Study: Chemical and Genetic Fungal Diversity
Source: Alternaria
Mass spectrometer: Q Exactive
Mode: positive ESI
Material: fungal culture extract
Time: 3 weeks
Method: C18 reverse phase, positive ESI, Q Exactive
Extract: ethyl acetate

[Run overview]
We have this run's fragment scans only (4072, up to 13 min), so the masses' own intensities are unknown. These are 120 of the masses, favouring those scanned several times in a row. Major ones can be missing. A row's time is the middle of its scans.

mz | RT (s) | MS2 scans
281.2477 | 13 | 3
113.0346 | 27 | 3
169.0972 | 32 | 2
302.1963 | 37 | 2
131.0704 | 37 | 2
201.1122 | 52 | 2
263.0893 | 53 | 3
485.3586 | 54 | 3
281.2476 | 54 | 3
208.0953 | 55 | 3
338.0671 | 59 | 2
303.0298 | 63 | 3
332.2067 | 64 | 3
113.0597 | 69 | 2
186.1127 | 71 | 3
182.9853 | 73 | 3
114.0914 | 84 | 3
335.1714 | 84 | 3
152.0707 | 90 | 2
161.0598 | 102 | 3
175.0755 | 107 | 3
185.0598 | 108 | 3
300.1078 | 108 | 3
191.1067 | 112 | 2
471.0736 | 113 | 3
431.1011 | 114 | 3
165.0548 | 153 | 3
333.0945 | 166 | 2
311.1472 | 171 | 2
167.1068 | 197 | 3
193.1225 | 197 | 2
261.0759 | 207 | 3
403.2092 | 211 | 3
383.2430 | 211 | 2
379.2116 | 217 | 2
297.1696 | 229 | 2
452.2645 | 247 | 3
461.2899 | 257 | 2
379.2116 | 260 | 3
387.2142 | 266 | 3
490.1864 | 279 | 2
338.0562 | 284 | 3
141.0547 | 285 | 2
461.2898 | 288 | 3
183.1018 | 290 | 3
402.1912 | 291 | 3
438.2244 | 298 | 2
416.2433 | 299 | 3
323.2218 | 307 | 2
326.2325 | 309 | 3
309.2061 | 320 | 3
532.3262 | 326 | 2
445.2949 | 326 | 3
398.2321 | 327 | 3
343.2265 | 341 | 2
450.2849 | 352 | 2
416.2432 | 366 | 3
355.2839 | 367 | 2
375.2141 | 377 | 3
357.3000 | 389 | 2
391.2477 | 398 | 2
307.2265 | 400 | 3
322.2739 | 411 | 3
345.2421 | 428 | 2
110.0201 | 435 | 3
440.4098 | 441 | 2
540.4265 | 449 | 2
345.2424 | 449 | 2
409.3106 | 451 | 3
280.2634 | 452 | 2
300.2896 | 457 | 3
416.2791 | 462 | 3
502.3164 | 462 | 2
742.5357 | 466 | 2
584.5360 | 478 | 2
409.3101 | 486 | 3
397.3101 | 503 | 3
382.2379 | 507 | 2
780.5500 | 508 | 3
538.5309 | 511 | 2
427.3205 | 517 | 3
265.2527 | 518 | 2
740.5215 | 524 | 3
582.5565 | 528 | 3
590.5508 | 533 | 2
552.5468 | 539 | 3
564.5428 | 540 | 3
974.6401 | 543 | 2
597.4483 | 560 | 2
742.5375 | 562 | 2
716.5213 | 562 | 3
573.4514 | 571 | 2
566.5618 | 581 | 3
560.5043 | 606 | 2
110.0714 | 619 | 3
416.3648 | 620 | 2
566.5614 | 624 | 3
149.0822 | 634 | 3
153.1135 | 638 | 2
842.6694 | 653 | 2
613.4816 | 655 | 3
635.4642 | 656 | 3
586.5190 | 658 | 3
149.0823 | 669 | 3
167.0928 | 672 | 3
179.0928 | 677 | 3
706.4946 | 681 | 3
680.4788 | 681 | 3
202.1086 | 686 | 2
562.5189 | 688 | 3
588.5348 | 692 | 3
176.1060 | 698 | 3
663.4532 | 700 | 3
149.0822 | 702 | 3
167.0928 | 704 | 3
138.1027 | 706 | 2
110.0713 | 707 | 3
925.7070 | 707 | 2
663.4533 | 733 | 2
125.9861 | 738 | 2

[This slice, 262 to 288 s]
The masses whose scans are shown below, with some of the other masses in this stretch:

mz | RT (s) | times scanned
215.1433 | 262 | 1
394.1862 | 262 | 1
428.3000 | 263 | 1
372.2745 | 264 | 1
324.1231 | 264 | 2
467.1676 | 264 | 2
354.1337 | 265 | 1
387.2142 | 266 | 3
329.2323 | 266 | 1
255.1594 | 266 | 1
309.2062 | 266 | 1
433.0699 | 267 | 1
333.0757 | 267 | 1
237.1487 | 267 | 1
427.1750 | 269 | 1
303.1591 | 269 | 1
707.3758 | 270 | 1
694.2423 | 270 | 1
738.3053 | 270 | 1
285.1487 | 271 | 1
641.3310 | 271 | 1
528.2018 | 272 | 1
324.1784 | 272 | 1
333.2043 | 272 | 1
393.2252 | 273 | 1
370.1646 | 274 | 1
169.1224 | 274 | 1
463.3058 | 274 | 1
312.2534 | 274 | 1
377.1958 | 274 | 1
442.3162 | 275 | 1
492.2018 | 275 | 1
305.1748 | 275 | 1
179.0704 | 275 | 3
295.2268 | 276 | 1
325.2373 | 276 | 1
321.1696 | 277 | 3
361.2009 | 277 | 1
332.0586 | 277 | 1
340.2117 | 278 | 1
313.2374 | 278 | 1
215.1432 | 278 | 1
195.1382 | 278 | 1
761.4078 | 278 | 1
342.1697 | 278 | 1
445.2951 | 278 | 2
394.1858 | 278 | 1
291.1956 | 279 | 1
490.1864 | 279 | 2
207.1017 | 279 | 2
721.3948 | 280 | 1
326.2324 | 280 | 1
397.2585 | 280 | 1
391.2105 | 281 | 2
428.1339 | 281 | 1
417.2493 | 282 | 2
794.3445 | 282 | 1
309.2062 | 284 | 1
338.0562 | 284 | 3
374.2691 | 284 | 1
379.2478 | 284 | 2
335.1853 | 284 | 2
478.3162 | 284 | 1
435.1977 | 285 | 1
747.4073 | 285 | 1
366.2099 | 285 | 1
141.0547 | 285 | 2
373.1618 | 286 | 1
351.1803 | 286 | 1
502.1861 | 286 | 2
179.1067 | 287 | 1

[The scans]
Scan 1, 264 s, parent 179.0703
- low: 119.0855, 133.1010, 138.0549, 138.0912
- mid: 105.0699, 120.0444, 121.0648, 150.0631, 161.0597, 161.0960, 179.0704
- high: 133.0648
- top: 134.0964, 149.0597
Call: Ion C10H11O3+, likely [M+H]+ of C10H10O3; structure open.
Fragment ions:
- 105.0699 = C8H9+ (C2H2O3 lost)
- 121.0648 = C8H9O+ (C2H2O2 lost)
- 133.0648 = C9H9O+ (CH2O2 lost)
- 149.0597 = C9H9O2+ (CH2O lost)
- 161.0597 = C10H9O2+ (H2O lost)
- 179.0704 = precursor

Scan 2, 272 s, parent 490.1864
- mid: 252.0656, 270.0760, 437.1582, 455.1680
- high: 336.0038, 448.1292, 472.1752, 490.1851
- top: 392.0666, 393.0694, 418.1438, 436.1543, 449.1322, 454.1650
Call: Reads as calcium adduct ion (CaC16H38N2O10S+).

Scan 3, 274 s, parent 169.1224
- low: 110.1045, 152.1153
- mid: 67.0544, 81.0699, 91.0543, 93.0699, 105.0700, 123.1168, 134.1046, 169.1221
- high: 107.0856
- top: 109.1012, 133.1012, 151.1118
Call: Composition C10H17O2+; not identified further. Class: Lactones.
Fragment ions:
- 67.0544 = C5H7+
- 81.0699 = C6H9+ (C4H8O2 lost)
- 91.0543 = C7H7+
- 93.0699 = C7H9+ (C3H8O2 lost)
- 105.0700 = C8H9+
- 107.0856 = C8H11+ (C2H6O2 lost)
- 109.1012 = C8H13+ (C2H4O2 lost)
- 123.1168 = C9H15+ (CH2O2 lost)
- 133.1012 = C10H13+ (2 H2O lost)
- 151.1118 = C10H15O+ (H2O lost)
- 169.1221 = precursor

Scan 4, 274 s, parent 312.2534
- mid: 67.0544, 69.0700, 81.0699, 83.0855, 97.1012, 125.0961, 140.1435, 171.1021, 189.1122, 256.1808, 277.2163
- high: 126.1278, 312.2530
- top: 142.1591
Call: Composition C18H34NO3+; not identified further.
Fragment ions:
- 67.0544 = C5H7+
- 69.0700 = C5H9+
- 81.0699 = C6H9+
- 83.0855 = C6H11+
- 97.1012 = C7H13+
- 125.0961 = C8H13O+
- 171.1021 = C9H15O3+
- 277.2163 = C18H29O2+ (H2O + NH3 lost)
- 312.2530 = precursor

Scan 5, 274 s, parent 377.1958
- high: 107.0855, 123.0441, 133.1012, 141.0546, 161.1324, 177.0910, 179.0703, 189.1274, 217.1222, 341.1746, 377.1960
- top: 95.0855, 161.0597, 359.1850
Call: Composition C21H29O6+; not identified further.
Fragment ions:
- 95.0855 = C7H11+
- 107.0855 = C8H11+
- 123.0441 = C7H7O2+
- 133.1012 = C10H13+
- 141.0546 = C7H9O3+
- 161.0597 = C10H9O2+
- 161.1324 = C12H17+
- 177.0910 = C11H13O2+
- 179.0703 = C10H11O3+
- 189.1274 = C13H17O+
- 217.1222 = C14H17O2+
- 341.1746 = C21H25O4+ (2 H2O lost)
- 359.1850 = C21H27O5+ (H2O lost)
- 377.1960 = precursor

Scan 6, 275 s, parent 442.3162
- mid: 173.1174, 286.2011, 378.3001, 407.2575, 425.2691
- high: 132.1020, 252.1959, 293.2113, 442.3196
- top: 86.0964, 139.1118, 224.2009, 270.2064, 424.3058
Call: Ion C24H44NO6+, likely [M+H]+ of C24H43NO6; structure open.
Fragment ions:
- 86.0964 = C5H12N+
- 132.1020 = C6H14NO2+
- 139.1118 = C9H15O+
- 173.1174 = C9H17O3+
- 224.2009 = C14H26NO+
- 252.1959 = C15H26NO2+
- 270.2064 = C15H28NO3+
- 286.2011 = C15H28NO4+
- 293.2113 = C18H29O3+
- 378.3001 = C23H40NO3+ (CH2O2 + H2O lost)
- 424.3058 = C24H42NO5+ (H2O lost)
- 442.3196 = precursor

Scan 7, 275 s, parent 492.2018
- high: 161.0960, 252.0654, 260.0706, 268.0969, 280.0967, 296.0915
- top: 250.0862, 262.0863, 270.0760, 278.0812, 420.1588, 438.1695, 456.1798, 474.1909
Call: Composition C28H30NO7+; not identified further.
Fragment ions:
- 161.0960 = C11H13O+
- 250.0862 = C16H12NO2+
- 252.0654 = C15H10NO3+
- 260.0706 = C17H10NO2+
- 262.0863 = C17H12NO2+
- 268.0969 = C16H14NO3+
- 270.0760 = C15H12NO4+
- 278.0812 = C17H12NO3+
- 280.0967 = C17H14NO3+
- 296.0915 = C17H14NO4+
- 420.1588 = C28H22NO3+
- 438.1695 = C28H24NO4+ (3 H2O lost)
- 456.1798 = C28H26NO5+ (2 H2O lost)
- 474.1909 = C28H28NO6+ (H2O lost)

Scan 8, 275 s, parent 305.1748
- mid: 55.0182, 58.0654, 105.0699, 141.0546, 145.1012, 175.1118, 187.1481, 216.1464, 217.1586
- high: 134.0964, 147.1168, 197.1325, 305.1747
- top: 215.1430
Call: Composition C18H25O4+; not identified further.
Fragment ions:
- 55.0182 = C3H3O+
- 105.0699 = C8H9+
- 141.0546 = C7H9O3+
- 145.1012 = C11H13+
- 147.1168 = C11H15+
- 175.1118 = C12H15O+
- 187.1481 = C14H19+
- 197.1325 = C15H17+
- 215.1430 = C15H19O+ (C3H6O3 lost)
- 217.1586 = C15H21O+ (C3H4O3 lost)
- 305.1747 = precursor

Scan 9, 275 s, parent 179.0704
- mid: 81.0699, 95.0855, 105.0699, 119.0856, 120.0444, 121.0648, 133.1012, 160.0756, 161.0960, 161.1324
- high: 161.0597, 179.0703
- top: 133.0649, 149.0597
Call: Composition C10H11O3+; not identified further.
Fragment ions:
- 81.0699 = C6H9+ (C4H2O3 lost)
- 95.0855 = C7H11+ (C3O3 lost)
- 105.0699 = C8H9+ (C2H2O3 lost)
- 121.0648 = C8H9O+ (C2H2O2 lost)
- 133.0649 = C9H9O+ (CH2O2 lost)
- 149.0597 = C9H9O2+ (CH2O lost)
- 161.0597 = C10H9O2+ (H2O lost)
- 179.0703 = precursor

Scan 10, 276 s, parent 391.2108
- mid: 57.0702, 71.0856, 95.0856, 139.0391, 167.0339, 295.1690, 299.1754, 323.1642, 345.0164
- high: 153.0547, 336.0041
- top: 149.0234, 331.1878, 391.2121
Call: Ion C22H31O6+, likely [M+H]+ of C22H30O6; structure open. This scan alone may not settle the call.
Fragment ions:
- 57.0702 = C4H9+
- 71.0856 = C5H11+
- 95.0856 = C7H11+
- 139.0391 = C7H7O3+
- 149.0234 = C8H5O3+
- 153.0547 = C8H9O3+
- 167.0339 = C8H7O4+
- 295.1690 = C20H23O2+
- 323.1642 = C21H23O3+
- 391.2121 = precursor

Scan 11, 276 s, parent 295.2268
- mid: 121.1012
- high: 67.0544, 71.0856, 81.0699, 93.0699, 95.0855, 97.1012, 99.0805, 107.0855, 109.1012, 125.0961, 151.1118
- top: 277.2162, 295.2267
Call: Composition C18H31O3+; not identified further.
Fragment ions:
- 67.0544 = C5H7+
- 71.0856 = C5H11+
- 81.0699 = C6H9+
- 93.0699 = C7H9+
- 95.0855 = C7H11+
- 97.1012 = C7H13+
- 99.0805 = C6H11O+
- 107.0855 = C8H11+
- 109.1012 = C8H13+
- 125.0961 = C8H13O+
- 151.1118 = C10H15O+
- 277.2162 = C18H29O2+ (H2O lost)
- 295.2267 = precursor

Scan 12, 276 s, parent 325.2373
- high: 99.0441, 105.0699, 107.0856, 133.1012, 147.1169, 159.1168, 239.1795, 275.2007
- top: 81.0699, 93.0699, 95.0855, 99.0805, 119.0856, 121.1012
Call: Ion C19H33O4+, likely [M+H]+ of C19H32O4; structure open.
Fragment ions:
- 81.0699 = C6H9+
- 93.0699 = C7H9+
- 95.0855 = C7H11+
- 99.0441 = C5H7O2+
- 99.0805 = C6H11O+
- 105.0699 = C8H9+
- 107.0856 = C8H11+
- 119.0856 = C9H11+
- 133.1012 = C10H13+
- 147.1169 = C11H15+
- 159.1168 = C12H15+
- 239.1795 = C18H23+
- 275.2007 = C18H27O2+

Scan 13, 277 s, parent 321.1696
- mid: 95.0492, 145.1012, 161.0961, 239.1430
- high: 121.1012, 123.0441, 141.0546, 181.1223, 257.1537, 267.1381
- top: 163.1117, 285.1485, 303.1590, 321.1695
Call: Composition C18H25O5+; not identified further.
Fragment ions:
- 95.0492 = C6H7O+
- 123.0441 = C7H7O2+
- 141.0546 = C7H9O3+
- 145.1012 = C11H13+
- 161.0961 = C11H13O+
- 163.1117 = C11H15O+
- 181.1223 = C11H17O2+
- 239.1430 = C17H19O+
- 257.1537 = C17H21O2+ (CH2O2 + H2O lost)
- 267.1381 = C18H19O2+ (3 H2O lost)
- 285.1485 = C18H21O3+ (2 H2O lost)
- 303.1590 = C18H23O4+ (H2O lost)
- 321.1695 = precursor

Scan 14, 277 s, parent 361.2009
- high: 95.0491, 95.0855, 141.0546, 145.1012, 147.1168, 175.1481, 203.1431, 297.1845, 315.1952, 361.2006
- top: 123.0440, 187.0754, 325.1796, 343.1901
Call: Composition C21H29O5+; not identified further. Class: Prenol lipids.
Fragment ions:
- 95.0491 = C6H7O+
- 95.0855 = C7H11+
- 123.0440 = C7H7O2+
- 141.0546 = C7H9O3+
- 145.1012 = C11H13+
- 147.1168 = C11H15+
- 175.1481 = C13H19+
- 187.0754 = C12H11O2+
- 203.1431 = C14H19O+
- 297.1845 = C20H25O2+ (CH2O2 + H2O lost)
- 315.1952 = C20H27O3+ (CH2O2 lost)
- 325.1796 = C21H25O3+ (2 H2O lost)
- 343.1901 = C21H27O4+ (H2O lost)
- 361.2006 = precursor

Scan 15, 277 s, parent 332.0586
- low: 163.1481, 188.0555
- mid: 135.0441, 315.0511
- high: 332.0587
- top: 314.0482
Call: Best formula C16H13NO5S as [M+H]+; not identified further.
Fragment ions:
- 135.0441 = C8H7O2+
- 314.0482 = C16H12NO4S+ (H2O lost)
- 332.0587 = precursor

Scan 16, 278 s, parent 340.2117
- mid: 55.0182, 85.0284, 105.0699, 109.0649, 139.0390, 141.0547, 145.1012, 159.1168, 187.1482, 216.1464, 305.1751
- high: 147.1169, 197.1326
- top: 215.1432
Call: Composition C18H30NO5+; not identified further.
Fragment ions:
- 55.0182 = C3H3O+
- 85.0284 = C4H5O2+
- 105.0699 = C8H9+
- 109.0649 = C7H9O+
- 139.0390 = C7H7O3+
- 141.0547 = C7H9O3+
- 145.1012 = C11H13+
- 147.1169 = C11H15+
- 159.1168 = C12H15+
- 187.1482 = C14H19+
- 197.1326 = C15H17+
- 215.1432 = C15H19O+
- 305.1751 = C18H25O4+ (H2O + NH3 lost)

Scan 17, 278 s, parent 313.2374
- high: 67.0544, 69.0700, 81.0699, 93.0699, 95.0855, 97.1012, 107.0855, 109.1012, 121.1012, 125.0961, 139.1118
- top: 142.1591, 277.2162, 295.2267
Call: Composition C18H33O4+; not identified further.
Fragment ions:
- 67.0544 = C5H7+
- 69.0700 = C5H9+
- 81.0699 = C6H9+
- 93.0699 = C7H9+
- 95.0855 = C7H11+
- 97.1012 = C7H13+
- 107.0855 = C8H11+
- 109.1012 = C8H13+
- 125.0961 = C8H13O+
- 139.1118 = C9H15O+
- 277.2162 = C18H29O2+ (2 H2O lost)
- 295.2267 = C18H31O3+ (H2O lost)

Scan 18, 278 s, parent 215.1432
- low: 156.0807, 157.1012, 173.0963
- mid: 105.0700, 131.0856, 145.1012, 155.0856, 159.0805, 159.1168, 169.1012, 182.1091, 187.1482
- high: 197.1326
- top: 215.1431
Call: Composition C15H19O+; not identified further. Class: Prenol lipids.
Fragment ions:
- 105.0700 = C8H9+
- 131.0856 = C10H11+ (C5H8O lost)
- 145.1012 = C11H13+ (C4H6O lost)
- 155.0856 = C12H11+ (C3H8O lost)
- 157.1012 = C12H13+ (C3H6O lost)
- 159.0805 = C11H11O+ (C4H8 lost)
- 159.1168 = C12H15+ (C3H4O lost)
- 169.1012 = C13H13+ (C2H6O lost)
- 173.0963 = C12H13O+ (C3H6 lost)
- 182.1091 = C14H14+•
- 187.1482 = C14H19+ (CO lost)
- 197.1326 = C15H17+ (H2O lost)
- 215.1431 = precursor

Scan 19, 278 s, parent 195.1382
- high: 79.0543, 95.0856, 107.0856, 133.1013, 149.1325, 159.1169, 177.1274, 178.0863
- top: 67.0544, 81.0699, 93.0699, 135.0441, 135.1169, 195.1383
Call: Composition C12H19O2+; not identified further.
Fragment ions:
- 67.0544 = C5H7+
- 79.0543 = C6H7+
- 81.0699 = C6H9+
- 93.0699 = C7H9+
- 95.0856 = C7H11+
- 107.0856 = C8H11+ (C4H8O2 lost)
- 133.1013 = C10H13+ (C2H6O2 lost)
- 135.1169 = C10H15+ (C2H4O2 lost)
- 149.1325 = C11H17+ (CH2O2 lost)
- 159.1169 = C12H15+ (2 H2O lost)
- 177.1274 = C12H17O+ (H2O lost)
- 195.1383 = precursor

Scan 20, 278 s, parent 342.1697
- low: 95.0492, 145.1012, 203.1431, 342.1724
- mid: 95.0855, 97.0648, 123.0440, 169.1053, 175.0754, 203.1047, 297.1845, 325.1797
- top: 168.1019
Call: Ion formula probably C20H24NO4+.
Fragment ions:
- 95.0492 = C6H7O+
- 95.0855 = C7H11+
- 97.0648 = C6H9O+
- 123.0440 = C7H7O2+
- 168.1019 = C9H14NO2+
- 175.0754 = C11H11O2+
- 203.1431 = C14H19O+
- 342.1724 = precursor

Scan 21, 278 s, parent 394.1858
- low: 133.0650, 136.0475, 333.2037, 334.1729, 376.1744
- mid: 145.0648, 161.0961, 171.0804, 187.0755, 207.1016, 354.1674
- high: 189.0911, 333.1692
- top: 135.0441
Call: Composition C20H28NO7+; not identified further.
Fragment ions:
- 133.0650 = C9H9O+
- 135.0441 = C8H7O2+
- 145.0648 = C10H9O+
- 161.0961 = C11H13O+
- 171.0804 = C12H11O+
- 187.0755 = C12H11O2+
- 189.0911 = C12H13O2+
- 207.1016 = C12H15O3+
- 333.1692 = C19H25O5+ (CH3NO2 lost)
- 376.1744 = C20H26NO6+ (H2O lost)

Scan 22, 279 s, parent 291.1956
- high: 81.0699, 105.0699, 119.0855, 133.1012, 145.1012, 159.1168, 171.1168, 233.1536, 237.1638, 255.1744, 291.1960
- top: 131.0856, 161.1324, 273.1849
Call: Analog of 4-hydroxy-6-[2-(2-methyl-1,2,4a,5,6,7,8,8a-octahydronaphthalen-1-yl)ethyl]oxan-2-one (CC1C=CC2CCCCC2C1CCC1CC(O)CC(=O)O1); mass difference -2.0157, -H2. Likely C18H26O3, observed as [M+H]+. Likely change: two fewer hydrogens (one more ring or double bond). The link is tentative.
Fragment ions:
- 81.0699 = C6H9+
- 105.0699 = C8H9+
- 119.0855 = C9H11+
- 131.0856 = C10H11+
- 133.1012 = C10H13+
- 145.1012 = C11H13+
- 159.1168 = C12H15+
- 161.1324 = C12H17+
- 171.1168 = C13H15+
- 237.1638 = C18H21+ (3 H2O lost)
- 255.1744 = C18H23O+ (2 H2O lost)
- 273.1849 = C18H25O2+ (H2O lost)
- 291.1960 = precursor

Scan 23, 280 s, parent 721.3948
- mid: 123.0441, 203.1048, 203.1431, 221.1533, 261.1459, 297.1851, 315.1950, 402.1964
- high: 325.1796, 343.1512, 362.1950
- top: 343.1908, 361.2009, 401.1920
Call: Composition C42H57O10+; not identified further. Class: Prenol lipids.
Fragment ions:
- 123.0441 = C7H7O2+
- 203.1431 = C14H19O+
- 221.1533 = C14H21O2+
- 297.1851 = C20H25O2+
- 315.1950 = C20H27O3+
- 325.1796 = C21H25O3+
- 343.1908 = C21H27O4+
- 361.2009 = C21H29O5+

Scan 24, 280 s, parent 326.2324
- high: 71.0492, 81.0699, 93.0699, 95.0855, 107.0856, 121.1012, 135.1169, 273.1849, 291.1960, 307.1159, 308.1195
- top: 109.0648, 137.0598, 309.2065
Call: Ion C18H32NO4+, likely [M+NH4]+ of C18H28O4; structure open.
Fragment ions:
- 71.0492 = C4H7O+
- 81.0699 = C6H9+
- 93.0699 = C7H9+
- 95.0855 = C7H11+
- 107.0856 = C8H11+
- 109.0648 = C7H9O+
- 135.1169 = C10H15+
- 137.0598 = C8H9O2+
- 273.1849 = C18H25O2+ (2 H2O + NH3 lost)
- 291.1960 = C18H27O3+ (H2O + NH3 lost)
- 309.2065 = C18H29O4+ (NH3 lost)

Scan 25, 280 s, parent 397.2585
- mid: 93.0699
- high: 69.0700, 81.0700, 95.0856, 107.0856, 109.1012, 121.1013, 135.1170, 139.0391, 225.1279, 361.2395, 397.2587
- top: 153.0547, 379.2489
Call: Composition C22H37O6+; not identified further. Class: Prenol lipids.
Fragment ions:
- 69.0700 = C5H9+
- 81.0700 = C6H9+
- 93.0699 = C7H9+
- 95.0856 = C7H11+
- 107.0856 = C8H11+
- 109.1012 = C8H13+
- 135.1170 = C10H15+
- 139.0391 = C7H7O3+
- 153.0547 = C8H9O3+
- 379.2489 = C22H35O5+ (H2O lost)
- 397.2587 = precursor

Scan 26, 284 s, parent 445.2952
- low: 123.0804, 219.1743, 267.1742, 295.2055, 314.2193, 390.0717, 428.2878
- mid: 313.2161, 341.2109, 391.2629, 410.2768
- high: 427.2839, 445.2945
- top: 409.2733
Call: Ion C27H41O5+, likely [M+H]+ of C27H40O5; structure open.
Fragment ions:
- 219.1743 = C15H23O+
- 295.2055 = C21H27O+
- 313.2161 = C21H29O2+
- 341.2109 = C22H29O3+
- 391.2629 = C27H35O2+ (3 H2O lost)
- 409.2733 = C27H37O3+ (2 H2O lost)
- 427.2839 = C27H39O4+ (H2O lost)
- 445.2945 = precursor

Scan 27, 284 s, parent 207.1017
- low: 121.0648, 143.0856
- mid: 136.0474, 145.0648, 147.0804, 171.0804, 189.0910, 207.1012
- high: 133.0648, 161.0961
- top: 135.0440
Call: Composition C12H15O3+; not identified further.
Fragment ions:
- 133.0648 = C9H9O+ (C3H6O2 lost)
- 135.0440 = C8H7O2+ (C4H8O lost)
- 143.0856 = C11H11+ (CH2O2 + H2O lost)
- 145.0648 = C10H9O+ (C2H6O2 lost)
- 147.0804 = C10H11O+ (C2H4O2 lost)
- 161.0961 = C11H13O+ (CH2O2 lost)
- 171.0804 = C12H11O+ (2 H2O lost)
- 189.0910 = C12H13O2+ (H2O lost)
- 207.1012 = precursor
Candidates for C12H16O4 [M+H-H2O]+, with the chance of each:
- 10% 1-(1,3-Dihydro-4-hydroxy-1-isobenzofuran, CC(O)C(O)CC1OCc2c(O)cccc21
- 90% none of these

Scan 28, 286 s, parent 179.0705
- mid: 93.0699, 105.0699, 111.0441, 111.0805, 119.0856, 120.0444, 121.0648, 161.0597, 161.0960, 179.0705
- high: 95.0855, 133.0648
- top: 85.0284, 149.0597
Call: Ion C10H11O3+, likely [M+H]+ of C10H10O3; structure open.
Fragment ions:
- 85.0284 = C4H5O2+ (C6H6O lost)
- 93.0699 = C7H9+ (C3H2O3 lost)
- 95.0855 = C7H11+ (C3O3 lost)
- 105.0699 = C8H9+ (C2H2O3 lost)
- 111.0441 = C6H7O2+ (C4H4O lost)
- 121.0648 = C8H9O+ (C2H2O2 lost)
- 133.0648 = C9H9O+ (CH2O2 lost)
- 149.0597 = C9H9O2+ (CH2O lost)
- 161.0597 = C10H9O2+ (H2O lost)
- 179.0705 = precursor

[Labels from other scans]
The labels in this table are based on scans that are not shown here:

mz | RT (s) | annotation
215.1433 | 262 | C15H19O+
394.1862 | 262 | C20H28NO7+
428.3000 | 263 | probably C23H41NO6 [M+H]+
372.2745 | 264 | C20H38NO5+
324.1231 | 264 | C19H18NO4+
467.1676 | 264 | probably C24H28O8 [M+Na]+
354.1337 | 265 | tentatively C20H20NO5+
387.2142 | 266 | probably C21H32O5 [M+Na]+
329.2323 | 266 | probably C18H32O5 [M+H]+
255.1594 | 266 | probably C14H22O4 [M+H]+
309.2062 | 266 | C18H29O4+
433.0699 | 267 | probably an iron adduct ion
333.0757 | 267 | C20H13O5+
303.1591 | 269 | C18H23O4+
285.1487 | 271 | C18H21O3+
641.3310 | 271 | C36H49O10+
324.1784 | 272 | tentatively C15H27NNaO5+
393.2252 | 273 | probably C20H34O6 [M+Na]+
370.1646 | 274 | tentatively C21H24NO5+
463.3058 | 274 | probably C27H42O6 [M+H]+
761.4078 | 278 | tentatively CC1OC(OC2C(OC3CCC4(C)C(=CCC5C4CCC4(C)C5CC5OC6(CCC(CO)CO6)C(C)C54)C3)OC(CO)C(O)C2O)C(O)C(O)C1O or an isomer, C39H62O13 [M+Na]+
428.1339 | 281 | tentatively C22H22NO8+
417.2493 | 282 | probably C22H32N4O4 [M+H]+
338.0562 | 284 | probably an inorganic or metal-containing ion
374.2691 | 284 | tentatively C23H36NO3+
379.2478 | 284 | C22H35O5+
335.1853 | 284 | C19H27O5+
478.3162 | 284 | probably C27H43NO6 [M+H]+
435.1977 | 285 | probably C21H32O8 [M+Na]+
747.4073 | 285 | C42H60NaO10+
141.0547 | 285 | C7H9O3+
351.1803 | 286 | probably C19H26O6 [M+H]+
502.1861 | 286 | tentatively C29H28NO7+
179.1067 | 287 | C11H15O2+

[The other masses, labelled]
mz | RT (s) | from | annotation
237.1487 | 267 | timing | probably [M+H-H2O]+ of the molecule that gives 255.1594 (C14H22O4)
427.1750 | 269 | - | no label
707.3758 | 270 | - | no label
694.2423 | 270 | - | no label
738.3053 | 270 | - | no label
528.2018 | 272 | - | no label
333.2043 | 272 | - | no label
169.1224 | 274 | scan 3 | C10H17O2+
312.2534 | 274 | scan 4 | C18H34NO3+
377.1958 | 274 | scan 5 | C21H29O6+
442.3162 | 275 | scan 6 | probably C24H43NO6 [M+H]+
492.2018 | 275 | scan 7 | C28H30NO7+
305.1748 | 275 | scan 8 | C18H25O4+
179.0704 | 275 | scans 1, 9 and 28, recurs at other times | probably C10H10O3 [M+H]+ (perhaps background, or a peak's tail)
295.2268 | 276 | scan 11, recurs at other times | C18H31O3+ (perhaps background, or a peak's tail)
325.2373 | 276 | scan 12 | probably C19H32O4 [M+H]+
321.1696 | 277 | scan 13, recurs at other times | C18H25O5+ (perhaps background, or a peak's tail)
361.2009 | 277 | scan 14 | C21H29O5+
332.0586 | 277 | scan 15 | probably C16H13NO5S [M+H]+
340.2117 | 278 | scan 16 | C18H30NO5+
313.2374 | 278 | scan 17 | C18H33O4+
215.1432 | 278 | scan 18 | C15H19O+
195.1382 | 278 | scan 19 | C12H19O2+
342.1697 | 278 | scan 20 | tentatively C20H24NO4+
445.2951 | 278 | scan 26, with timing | probably [M+H-H2O]+ of the molecule that gives 463.3058 (C27H42O6)
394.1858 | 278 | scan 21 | C20H28NO7+
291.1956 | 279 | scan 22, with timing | probably [M+H-H2O]+ of the molecule that gives 326.2324 (C18H28O4)
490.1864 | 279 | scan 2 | probably a calcium adduct ion
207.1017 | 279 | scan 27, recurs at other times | C12H15O3+ (perhaps background, or a peak's tail)
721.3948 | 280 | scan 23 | C42H57O10+
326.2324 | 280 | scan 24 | probably C18H28O4 [M+NH4]+
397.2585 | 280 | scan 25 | C22H37O6+
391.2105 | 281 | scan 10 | probably C22H30O6 [M+H]+
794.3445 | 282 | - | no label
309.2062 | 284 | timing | probably [M+H]+ of the molecule that gives 326.2324 (C18H28O4)
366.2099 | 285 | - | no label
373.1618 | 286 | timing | probably [M+Na]+ of the molecule that gives 351.1803 (C19H26O6)

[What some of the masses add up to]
- At 266 s, 2 masses probably come from one molecule, C14H22O4: 255.1594 [M+H]+ and 237.1487 [M+H-H2O]+.
- At 274 s, 2 masses probably come from one molecule, C27H42O6: 463.3058 [M+H]+ and 445.2951 [M+H-H2O]+.
- At 280 s, 3 masses probably come from one molecule, C18H28O4: 326.2324 [M+NH4]+, 309.2062 [M+H]+ and 291.1956 [M+H-H2O]+.
- At 286 s, 2 masses probably come from one molecule, C19H26O6: 351.1803 [M+H]+ and 373.1618 [M+Na]+.